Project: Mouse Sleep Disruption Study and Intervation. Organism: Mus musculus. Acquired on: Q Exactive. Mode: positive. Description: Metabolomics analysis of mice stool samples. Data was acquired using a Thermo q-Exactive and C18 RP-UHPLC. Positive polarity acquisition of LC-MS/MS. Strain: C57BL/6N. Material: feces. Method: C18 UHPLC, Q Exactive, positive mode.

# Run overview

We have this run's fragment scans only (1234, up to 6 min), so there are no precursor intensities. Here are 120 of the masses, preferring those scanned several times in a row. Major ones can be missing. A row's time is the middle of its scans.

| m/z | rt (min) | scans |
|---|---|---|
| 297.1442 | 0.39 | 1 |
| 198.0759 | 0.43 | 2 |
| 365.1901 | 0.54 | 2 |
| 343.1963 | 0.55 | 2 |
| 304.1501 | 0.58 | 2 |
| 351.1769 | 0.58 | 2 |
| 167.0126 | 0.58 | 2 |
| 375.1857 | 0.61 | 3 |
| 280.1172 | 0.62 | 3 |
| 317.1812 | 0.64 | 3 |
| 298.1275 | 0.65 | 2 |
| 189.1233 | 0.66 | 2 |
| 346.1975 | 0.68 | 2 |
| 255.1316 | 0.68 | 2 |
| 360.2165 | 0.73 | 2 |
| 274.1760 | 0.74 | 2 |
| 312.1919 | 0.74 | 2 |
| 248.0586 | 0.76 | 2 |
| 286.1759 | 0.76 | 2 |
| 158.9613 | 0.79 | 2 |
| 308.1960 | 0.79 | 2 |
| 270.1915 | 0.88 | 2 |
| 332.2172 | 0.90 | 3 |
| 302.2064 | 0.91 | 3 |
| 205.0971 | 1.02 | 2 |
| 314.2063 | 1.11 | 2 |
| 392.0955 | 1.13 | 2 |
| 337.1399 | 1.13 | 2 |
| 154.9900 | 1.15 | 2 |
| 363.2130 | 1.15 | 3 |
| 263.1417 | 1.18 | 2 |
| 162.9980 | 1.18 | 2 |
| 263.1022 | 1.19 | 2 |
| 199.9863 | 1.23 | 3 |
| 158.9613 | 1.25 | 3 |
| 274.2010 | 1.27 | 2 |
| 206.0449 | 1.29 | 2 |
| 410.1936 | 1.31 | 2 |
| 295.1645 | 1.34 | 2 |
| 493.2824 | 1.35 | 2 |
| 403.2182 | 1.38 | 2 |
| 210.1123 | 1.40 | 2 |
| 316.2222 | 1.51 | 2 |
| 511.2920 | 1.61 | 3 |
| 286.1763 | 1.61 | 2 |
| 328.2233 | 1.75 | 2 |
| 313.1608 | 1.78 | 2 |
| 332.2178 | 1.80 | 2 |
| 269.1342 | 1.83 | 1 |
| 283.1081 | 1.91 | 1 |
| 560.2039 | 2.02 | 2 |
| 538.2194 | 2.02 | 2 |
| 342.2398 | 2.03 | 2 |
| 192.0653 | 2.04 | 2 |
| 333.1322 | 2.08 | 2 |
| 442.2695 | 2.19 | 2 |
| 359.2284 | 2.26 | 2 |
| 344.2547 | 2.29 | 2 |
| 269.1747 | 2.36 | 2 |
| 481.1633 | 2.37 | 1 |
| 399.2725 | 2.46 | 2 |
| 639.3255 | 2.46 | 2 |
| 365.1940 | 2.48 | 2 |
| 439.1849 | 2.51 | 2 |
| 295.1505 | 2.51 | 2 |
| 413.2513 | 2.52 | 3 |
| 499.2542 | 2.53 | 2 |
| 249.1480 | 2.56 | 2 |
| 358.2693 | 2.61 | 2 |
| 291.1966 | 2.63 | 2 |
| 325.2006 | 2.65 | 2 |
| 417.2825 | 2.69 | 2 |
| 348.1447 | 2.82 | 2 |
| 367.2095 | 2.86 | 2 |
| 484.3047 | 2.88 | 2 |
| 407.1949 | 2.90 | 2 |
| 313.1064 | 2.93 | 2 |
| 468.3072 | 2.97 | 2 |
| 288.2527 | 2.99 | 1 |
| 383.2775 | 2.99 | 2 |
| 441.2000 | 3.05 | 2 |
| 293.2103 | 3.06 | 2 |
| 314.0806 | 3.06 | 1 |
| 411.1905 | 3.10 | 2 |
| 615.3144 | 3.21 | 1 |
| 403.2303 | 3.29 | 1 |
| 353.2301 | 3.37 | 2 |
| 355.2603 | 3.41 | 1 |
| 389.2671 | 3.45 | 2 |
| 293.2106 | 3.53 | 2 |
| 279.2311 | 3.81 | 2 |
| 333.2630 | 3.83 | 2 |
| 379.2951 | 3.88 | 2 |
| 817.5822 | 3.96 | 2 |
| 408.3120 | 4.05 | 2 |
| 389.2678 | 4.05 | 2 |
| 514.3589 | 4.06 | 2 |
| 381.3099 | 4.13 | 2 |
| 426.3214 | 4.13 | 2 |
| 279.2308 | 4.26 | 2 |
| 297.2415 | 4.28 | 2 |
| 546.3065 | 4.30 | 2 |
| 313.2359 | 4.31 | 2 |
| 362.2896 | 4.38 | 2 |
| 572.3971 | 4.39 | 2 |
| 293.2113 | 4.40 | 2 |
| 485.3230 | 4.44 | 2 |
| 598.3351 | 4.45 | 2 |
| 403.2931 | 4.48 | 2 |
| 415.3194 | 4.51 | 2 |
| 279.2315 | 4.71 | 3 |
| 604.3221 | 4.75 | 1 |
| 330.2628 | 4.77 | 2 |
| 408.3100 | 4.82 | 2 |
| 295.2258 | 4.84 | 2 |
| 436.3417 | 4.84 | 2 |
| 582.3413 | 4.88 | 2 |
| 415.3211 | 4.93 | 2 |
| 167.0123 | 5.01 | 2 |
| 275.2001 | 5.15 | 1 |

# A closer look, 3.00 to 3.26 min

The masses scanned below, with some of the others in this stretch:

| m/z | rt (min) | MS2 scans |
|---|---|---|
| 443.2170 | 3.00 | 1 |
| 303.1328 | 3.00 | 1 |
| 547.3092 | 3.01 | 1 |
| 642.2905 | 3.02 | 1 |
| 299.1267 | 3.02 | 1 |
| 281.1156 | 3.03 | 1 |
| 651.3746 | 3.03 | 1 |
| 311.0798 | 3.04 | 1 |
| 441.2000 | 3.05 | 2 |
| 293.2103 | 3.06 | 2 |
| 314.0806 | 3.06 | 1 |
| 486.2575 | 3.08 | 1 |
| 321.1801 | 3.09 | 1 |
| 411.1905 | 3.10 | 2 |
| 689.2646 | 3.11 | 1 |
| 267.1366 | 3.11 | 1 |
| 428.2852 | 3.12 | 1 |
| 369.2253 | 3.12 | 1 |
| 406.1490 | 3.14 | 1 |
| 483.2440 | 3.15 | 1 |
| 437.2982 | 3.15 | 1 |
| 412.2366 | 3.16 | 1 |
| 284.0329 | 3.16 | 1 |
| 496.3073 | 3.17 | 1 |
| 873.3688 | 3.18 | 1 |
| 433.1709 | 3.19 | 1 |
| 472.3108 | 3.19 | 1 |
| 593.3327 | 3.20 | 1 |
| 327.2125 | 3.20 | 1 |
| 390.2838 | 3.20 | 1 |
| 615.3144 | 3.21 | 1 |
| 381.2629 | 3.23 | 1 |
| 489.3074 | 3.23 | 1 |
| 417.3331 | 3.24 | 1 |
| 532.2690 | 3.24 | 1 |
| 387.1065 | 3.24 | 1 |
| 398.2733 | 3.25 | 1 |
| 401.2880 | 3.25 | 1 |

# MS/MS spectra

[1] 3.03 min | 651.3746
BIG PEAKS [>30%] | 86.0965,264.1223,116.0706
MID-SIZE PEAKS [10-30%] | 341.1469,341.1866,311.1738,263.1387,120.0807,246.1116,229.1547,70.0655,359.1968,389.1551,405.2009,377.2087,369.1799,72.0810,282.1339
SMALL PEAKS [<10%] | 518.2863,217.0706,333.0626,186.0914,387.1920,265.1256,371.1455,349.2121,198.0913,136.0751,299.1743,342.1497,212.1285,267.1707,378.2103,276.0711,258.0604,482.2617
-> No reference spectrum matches. No confident formula. Fragments with one fitting formula: 120.0807 C8H10N+, 116.0706 C5H10NO2+, 86.0965 C5H12N+, 72.0810 C4H10N+, 70.0655 C4H8N+.

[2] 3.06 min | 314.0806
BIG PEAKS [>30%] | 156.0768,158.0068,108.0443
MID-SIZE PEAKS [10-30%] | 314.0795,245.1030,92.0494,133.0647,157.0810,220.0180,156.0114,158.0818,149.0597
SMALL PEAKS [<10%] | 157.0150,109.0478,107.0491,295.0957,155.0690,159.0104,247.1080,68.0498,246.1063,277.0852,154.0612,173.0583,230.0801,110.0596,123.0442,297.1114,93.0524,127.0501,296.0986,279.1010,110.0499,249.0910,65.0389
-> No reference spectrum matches. No confident formula. Fragments with one fitting formula: 158.0818 C7H12NO3+, 107.0491 C7H7O+, 92.0494 C6H6N+, 68.0498 C4H6N+.

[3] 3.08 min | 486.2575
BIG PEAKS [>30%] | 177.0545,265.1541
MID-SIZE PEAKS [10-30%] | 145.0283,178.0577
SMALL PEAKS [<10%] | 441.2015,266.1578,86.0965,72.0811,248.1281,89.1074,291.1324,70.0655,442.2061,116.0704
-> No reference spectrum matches. No confident formula. Fragments with one fitting formula: 86.0965 C5H12N+, 72.0811 C4H10N+.

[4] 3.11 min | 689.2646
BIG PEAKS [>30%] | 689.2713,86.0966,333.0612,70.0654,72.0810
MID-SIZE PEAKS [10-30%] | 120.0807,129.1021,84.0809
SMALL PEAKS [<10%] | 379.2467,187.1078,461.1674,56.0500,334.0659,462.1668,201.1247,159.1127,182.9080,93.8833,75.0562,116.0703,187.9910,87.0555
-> Ion formula probably C35H42N2NaO11+. Another ion of the same compound would help confirm this.

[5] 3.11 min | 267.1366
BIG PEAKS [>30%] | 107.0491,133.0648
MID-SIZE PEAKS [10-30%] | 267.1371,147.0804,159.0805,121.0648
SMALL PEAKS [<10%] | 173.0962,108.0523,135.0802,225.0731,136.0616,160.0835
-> C18H19O2+; most likely C18H18O2 as [M+H]+. No structure assigned.
Possible structures for C18H18O2 [M+H]+ (probability): 4b,5,6,10b,11,12-hexahydrochrysene-2,8-diol, Oc1ccc2c(c1)CCC1c3ccc(O)cc3CCC21, p=8%; Oc1ccc2c(c1)CCC1(C2)Cc2ccc(O)cc2C1, p=5%; Oc1ccc2c(c1)CC1(CC2)Cc2ccc(O)cc2C1, p=4%; not listed, p=83%

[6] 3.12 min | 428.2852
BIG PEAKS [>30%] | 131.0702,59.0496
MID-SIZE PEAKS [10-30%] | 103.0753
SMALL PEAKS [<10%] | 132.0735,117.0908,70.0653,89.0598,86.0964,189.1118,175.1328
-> C19H42NO9+; most likely C19H38O9 as [M+NH4]+. No structure assigned.

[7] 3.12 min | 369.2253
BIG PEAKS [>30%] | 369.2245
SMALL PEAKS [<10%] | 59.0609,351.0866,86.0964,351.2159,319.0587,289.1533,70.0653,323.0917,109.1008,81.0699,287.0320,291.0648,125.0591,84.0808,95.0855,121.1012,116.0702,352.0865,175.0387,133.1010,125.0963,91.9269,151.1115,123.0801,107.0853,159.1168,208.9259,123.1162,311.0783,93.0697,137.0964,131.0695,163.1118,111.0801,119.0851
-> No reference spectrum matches. No confident formula. Neutral losses: H2O to 351.2159. Fragments with one fitting formula: 109.1008 C8H13+, 86.0964 C5H12N+, 81.0699 C6H9+, 70.0653 C4H8N+, 59.0609 C2H7N2+.

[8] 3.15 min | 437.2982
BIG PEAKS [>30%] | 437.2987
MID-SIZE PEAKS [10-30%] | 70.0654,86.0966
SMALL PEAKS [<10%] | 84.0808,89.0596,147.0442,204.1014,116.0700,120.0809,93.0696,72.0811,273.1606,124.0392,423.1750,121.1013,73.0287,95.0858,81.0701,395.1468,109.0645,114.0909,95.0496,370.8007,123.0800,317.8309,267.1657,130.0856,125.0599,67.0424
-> C22H42N2NaO5+; most likely C22H42N2O5 as [M+Na]+. No structure assigned. Another ion of the same compound would help confirm this.

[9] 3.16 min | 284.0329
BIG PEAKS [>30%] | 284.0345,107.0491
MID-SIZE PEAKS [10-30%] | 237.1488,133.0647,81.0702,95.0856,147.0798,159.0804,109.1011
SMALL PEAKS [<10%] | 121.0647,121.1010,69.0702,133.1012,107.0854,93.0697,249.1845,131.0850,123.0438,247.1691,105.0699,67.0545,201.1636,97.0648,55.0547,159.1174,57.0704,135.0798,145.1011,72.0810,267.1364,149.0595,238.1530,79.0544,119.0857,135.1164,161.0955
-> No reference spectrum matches. No confident formula. Fragments with one fitting formula: 131.0850 C10H11+, 105.0699 C8H9+, 93.0697 C7H9+, 81.0702 C6H9+, 69.0702 C5H9+.

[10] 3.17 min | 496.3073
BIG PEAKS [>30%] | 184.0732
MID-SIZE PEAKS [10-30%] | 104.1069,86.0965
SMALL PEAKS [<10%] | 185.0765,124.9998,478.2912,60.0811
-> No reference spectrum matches. No confident formula. Fragments with one fitting formula: 104.1069 C5H14NO+, 86.0965 C5H12N+.

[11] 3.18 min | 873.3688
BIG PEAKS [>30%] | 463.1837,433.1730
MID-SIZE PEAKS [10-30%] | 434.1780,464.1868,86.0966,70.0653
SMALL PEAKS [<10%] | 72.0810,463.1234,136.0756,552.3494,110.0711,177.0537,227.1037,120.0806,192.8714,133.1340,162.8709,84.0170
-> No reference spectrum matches. No confident formula. Fragments with one fitting formula: 86.0966 C5H12N+, 72.0810 C4H10N+, 70.0653 C4H8N+.

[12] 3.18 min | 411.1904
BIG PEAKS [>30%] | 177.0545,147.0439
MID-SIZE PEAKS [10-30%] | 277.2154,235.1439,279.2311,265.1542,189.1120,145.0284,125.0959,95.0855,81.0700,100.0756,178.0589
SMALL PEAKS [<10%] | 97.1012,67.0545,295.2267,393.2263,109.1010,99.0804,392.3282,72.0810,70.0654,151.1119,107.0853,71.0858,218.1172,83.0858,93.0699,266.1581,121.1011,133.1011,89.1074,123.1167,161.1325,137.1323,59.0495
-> [M+H]+ of C23H26N2O5; best candidate, uncertain: COc1cc(C=CC(=O)NCCCCNC(=O)C=Cc2ccc(O)cc2)ccc1O. Class: Cinnamic acids and derivatives.
Possible structures for C23H26N2O5 [M+H]+ (probability): COc1cc(C=CC(=O)NCCCCNC(=O)C=Cc2ccc(O)cc2)ccc1O, p=68%; Coumaroyl feruloylputrescine, COc1cc(C=CC(=O)N(CCCCN)C(=O)C=Cc2ccc(O)cc2)ccc1O, p=4%; not listed, p=28%

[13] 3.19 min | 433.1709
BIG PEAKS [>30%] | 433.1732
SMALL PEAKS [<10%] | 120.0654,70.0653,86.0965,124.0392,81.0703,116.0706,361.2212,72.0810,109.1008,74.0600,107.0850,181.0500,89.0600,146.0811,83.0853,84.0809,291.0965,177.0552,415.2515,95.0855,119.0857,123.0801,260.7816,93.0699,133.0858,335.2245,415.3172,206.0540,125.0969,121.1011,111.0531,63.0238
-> [M+Na]+ of C23H26N2O5; best candidate, uncertain: COc1cc(C=CC(=O)NCCCCNC(=O)C=Cc2ccc(O)cc2)ccc1O. Class: Cinnamic acids and derivatives. Another ion of the same compound would help confirm this.

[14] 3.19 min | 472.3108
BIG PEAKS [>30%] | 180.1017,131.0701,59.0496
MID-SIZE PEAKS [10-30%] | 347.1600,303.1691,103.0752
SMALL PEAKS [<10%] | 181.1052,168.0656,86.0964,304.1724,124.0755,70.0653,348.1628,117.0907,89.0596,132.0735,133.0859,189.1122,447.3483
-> Ion formula probably C21H46NO10+. This scan alone may not settle the call.

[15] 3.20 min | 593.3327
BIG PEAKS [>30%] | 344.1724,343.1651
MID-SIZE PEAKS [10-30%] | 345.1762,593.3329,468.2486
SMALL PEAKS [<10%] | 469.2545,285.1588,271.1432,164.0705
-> C33H45N4O6+; most likely C33H44N4O6 as [M+H]+. No structure assigned.
Possible structures for C33H44N4O6 [M+H]+ (probability): CCC1=C(C)C(Cc2[nH]c(C=C3N=C(CC4NC(=O)C(C)C4CC)C(C)=C3CCC(=O)O)c(CCC(=O)O)c2C)NC1=O (in silico), p=16%; not listed, p=84%

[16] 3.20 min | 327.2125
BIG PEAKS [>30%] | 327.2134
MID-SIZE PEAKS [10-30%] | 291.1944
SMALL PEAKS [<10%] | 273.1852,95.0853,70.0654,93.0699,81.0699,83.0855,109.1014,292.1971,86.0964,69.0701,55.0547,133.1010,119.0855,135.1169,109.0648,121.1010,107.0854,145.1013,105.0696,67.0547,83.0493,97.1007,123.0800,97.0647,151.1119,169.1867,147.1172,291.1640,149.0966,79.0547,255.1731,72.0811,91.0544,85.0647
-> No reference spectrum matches. No confident formula. Fragments with one fitting formula: 95.0853 C7H11+, 93.0699 C7H9+, 83.0855 C6H11+, 81.0699 C6H9+, 70.0654 C4H8N+.

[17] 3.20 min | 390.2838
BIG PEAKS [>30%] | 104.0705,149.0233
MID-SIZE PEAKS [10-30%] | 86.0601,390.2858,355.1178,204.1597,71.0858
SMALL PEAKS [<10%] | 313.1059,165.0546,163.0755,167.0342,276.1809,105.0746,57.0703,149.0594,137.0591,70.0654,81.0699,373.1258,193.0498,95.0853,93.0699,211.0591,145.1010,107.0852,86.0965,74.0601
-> Ion formula probably C20H40NO6+. Another ion of the same compound would help confirm this.

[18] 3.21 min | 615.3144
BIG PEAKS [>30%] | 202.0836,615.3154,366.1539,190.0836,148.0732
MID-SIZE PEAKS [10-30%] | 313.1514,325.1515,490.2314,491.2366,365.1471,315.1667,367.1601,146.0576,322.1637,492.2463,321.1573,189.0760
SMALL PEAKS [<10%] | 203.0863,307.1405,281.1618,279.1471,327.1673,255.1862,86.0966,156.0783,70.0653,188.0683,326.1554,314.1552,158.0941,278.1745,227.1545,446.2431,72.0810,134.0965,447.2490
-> Appears at about the same time as scan 15, and the two masses fit one molecule, C33H44N4O6, as [M+H]+ there and [M+Na]+ here. [M+Na]+ of C33H44N4O6; best candidate, uncertain: Urobilinogen, CCC1=C(C)C(Cc2[nH]c(Cc3[nH]c(CC4NC(=O)C(C)=C4CC)c(C)c3CCC(=O)O)c(CCC(=O)O)c2C)NC1=O. Class: Tetrapyrroles and derivatives.
Possible structures for C33H44N4O6 [M+Na]+ (probability): Urobilinogen, CCC1=C(C)C(Cc2[nH]c(Cc3[nH]c(CC4NC(=O)C(C)=C4CC)c(C)c3CCC(=O)O)c(CCC(=O)O)c2C)NC1=O, p=64%; CCC1=C(C)C(Cc2[nH]c(Cc3[nH]c(CC4NC(=O)C(CC)=C4C)c(C)c3CCC(=O)O)c(CCC(=O)O)c2C)NC1=O, p=4%; not listed, p=32%

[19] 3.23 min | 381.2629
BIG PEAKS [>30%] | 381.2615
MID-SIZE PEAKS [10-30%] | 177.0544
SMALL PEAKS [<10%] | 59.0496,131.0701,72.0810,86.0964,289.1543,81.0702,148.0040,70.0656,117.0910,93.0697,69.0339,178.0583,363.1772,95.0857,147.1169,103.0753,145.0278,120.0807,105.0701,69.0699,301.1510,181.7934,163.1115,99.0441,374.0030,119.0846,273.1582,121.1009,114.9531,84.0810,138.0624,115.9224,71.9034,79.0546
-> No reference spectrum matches. No confident formula. Fragments with one fitting formula: 86.0964 C5H12N+, 81.0702 C6H9+, 72.0810 C4H10N+, 70.0656 C4H8N+, 59.0496 C3H7O+.

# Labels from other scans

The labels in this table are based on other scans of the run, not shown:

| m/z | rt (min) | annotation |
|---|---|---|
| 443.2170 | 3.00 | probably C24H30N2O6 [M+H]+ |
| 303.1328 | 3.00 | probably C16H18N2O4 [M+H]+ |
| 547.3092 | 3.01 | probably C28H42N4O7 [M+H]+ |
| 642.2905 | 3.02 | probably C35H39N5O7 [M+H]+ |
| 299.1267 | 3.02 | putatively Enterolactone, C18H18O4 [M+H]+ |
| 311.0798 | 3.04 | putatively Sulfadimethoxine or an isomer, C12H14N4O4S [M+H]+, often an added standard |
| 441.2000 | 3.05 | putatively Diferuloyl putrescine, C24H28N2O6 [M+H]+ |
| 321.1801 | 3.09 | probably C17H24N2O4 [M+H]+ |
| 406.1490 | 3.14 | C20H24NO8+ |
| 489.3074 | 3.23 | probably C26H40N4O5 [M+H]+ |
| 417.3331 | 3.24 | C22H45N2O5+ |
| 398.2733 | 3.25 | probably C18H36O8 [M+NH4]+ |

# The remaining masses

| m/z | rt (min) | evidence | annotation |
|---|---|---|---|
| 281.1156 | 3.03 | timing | probably [M+H-H2O]+ of the molecule that gives 299.1267 (putatively Enterolactone) |
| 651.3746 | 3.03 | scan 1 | unlabelled |
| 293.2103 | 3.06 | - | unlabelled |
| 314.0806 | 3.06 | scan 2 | unlabelled |
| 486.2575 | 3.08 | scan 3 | unlabelled |
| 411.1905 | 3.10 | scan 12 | tentatively COc1cc(C=CC(=O)NCCCCNC(=O)C=Cc2ccc(O)cc2)ccc1O, C23H26N2O5 [M+H]+ |
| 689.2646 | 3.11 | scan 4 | tentatively C35H42N2NaO11+ |
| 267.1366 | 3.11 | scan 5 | probably C18H18O2 [M+H]+ |
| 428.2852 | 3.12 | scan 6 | probably C19H38O9 [M+NH4]+ |
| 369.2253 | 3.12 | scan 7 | unlabelled |
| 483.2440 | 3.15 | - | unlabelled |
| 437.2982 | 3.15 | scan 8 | probably C22H42N2O5 [M+Na]+ |
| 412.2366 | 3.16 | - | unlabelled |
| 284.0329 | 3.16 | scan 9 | unlabelled |
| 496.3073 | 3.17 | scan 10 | unlabelled |
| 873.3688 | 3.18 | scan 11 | unlabelled |
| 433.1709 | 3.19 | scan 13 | tentatively COc1cc(C=CC(=O)NCCCCNC(=O)C=Cc2ccc(O)cc2)ccc1O, C23H26N2O5 [M+Na]+ |
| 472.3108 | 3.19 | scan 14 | tentatively C21H46NO10+ |
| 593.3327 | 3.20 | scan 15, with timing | probably [M+H]+ of the molecule that gives 615.3144 (tentatively Urobilinogen) |
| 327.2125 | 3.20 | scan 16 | unlabelled |
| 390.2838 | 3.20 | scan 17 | tentatively C20H40NO6+ |
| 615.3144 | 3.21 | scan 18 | tentatively Urobilinogen, C33H44N4O6 [M+Na]+ |
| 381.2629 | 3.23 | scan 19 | unlabelled |
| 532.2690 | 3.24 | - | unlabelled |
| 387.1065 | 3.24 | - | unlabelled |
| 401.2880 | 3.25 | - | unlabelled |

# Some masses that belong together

- At 3.02 min, 2 masses probably come from one molecule, putatively Enterolactone (C18H18O4): 299.1267 [M+H]+ and 281.1156 [M+H-H2O]+.
- At 3.21 min, 2 masses probably come from one molecule, tentatively Urobilinogen (C33H44N4O6): 615.3144 [M+Na]+ and 593.3327 [M+H]+.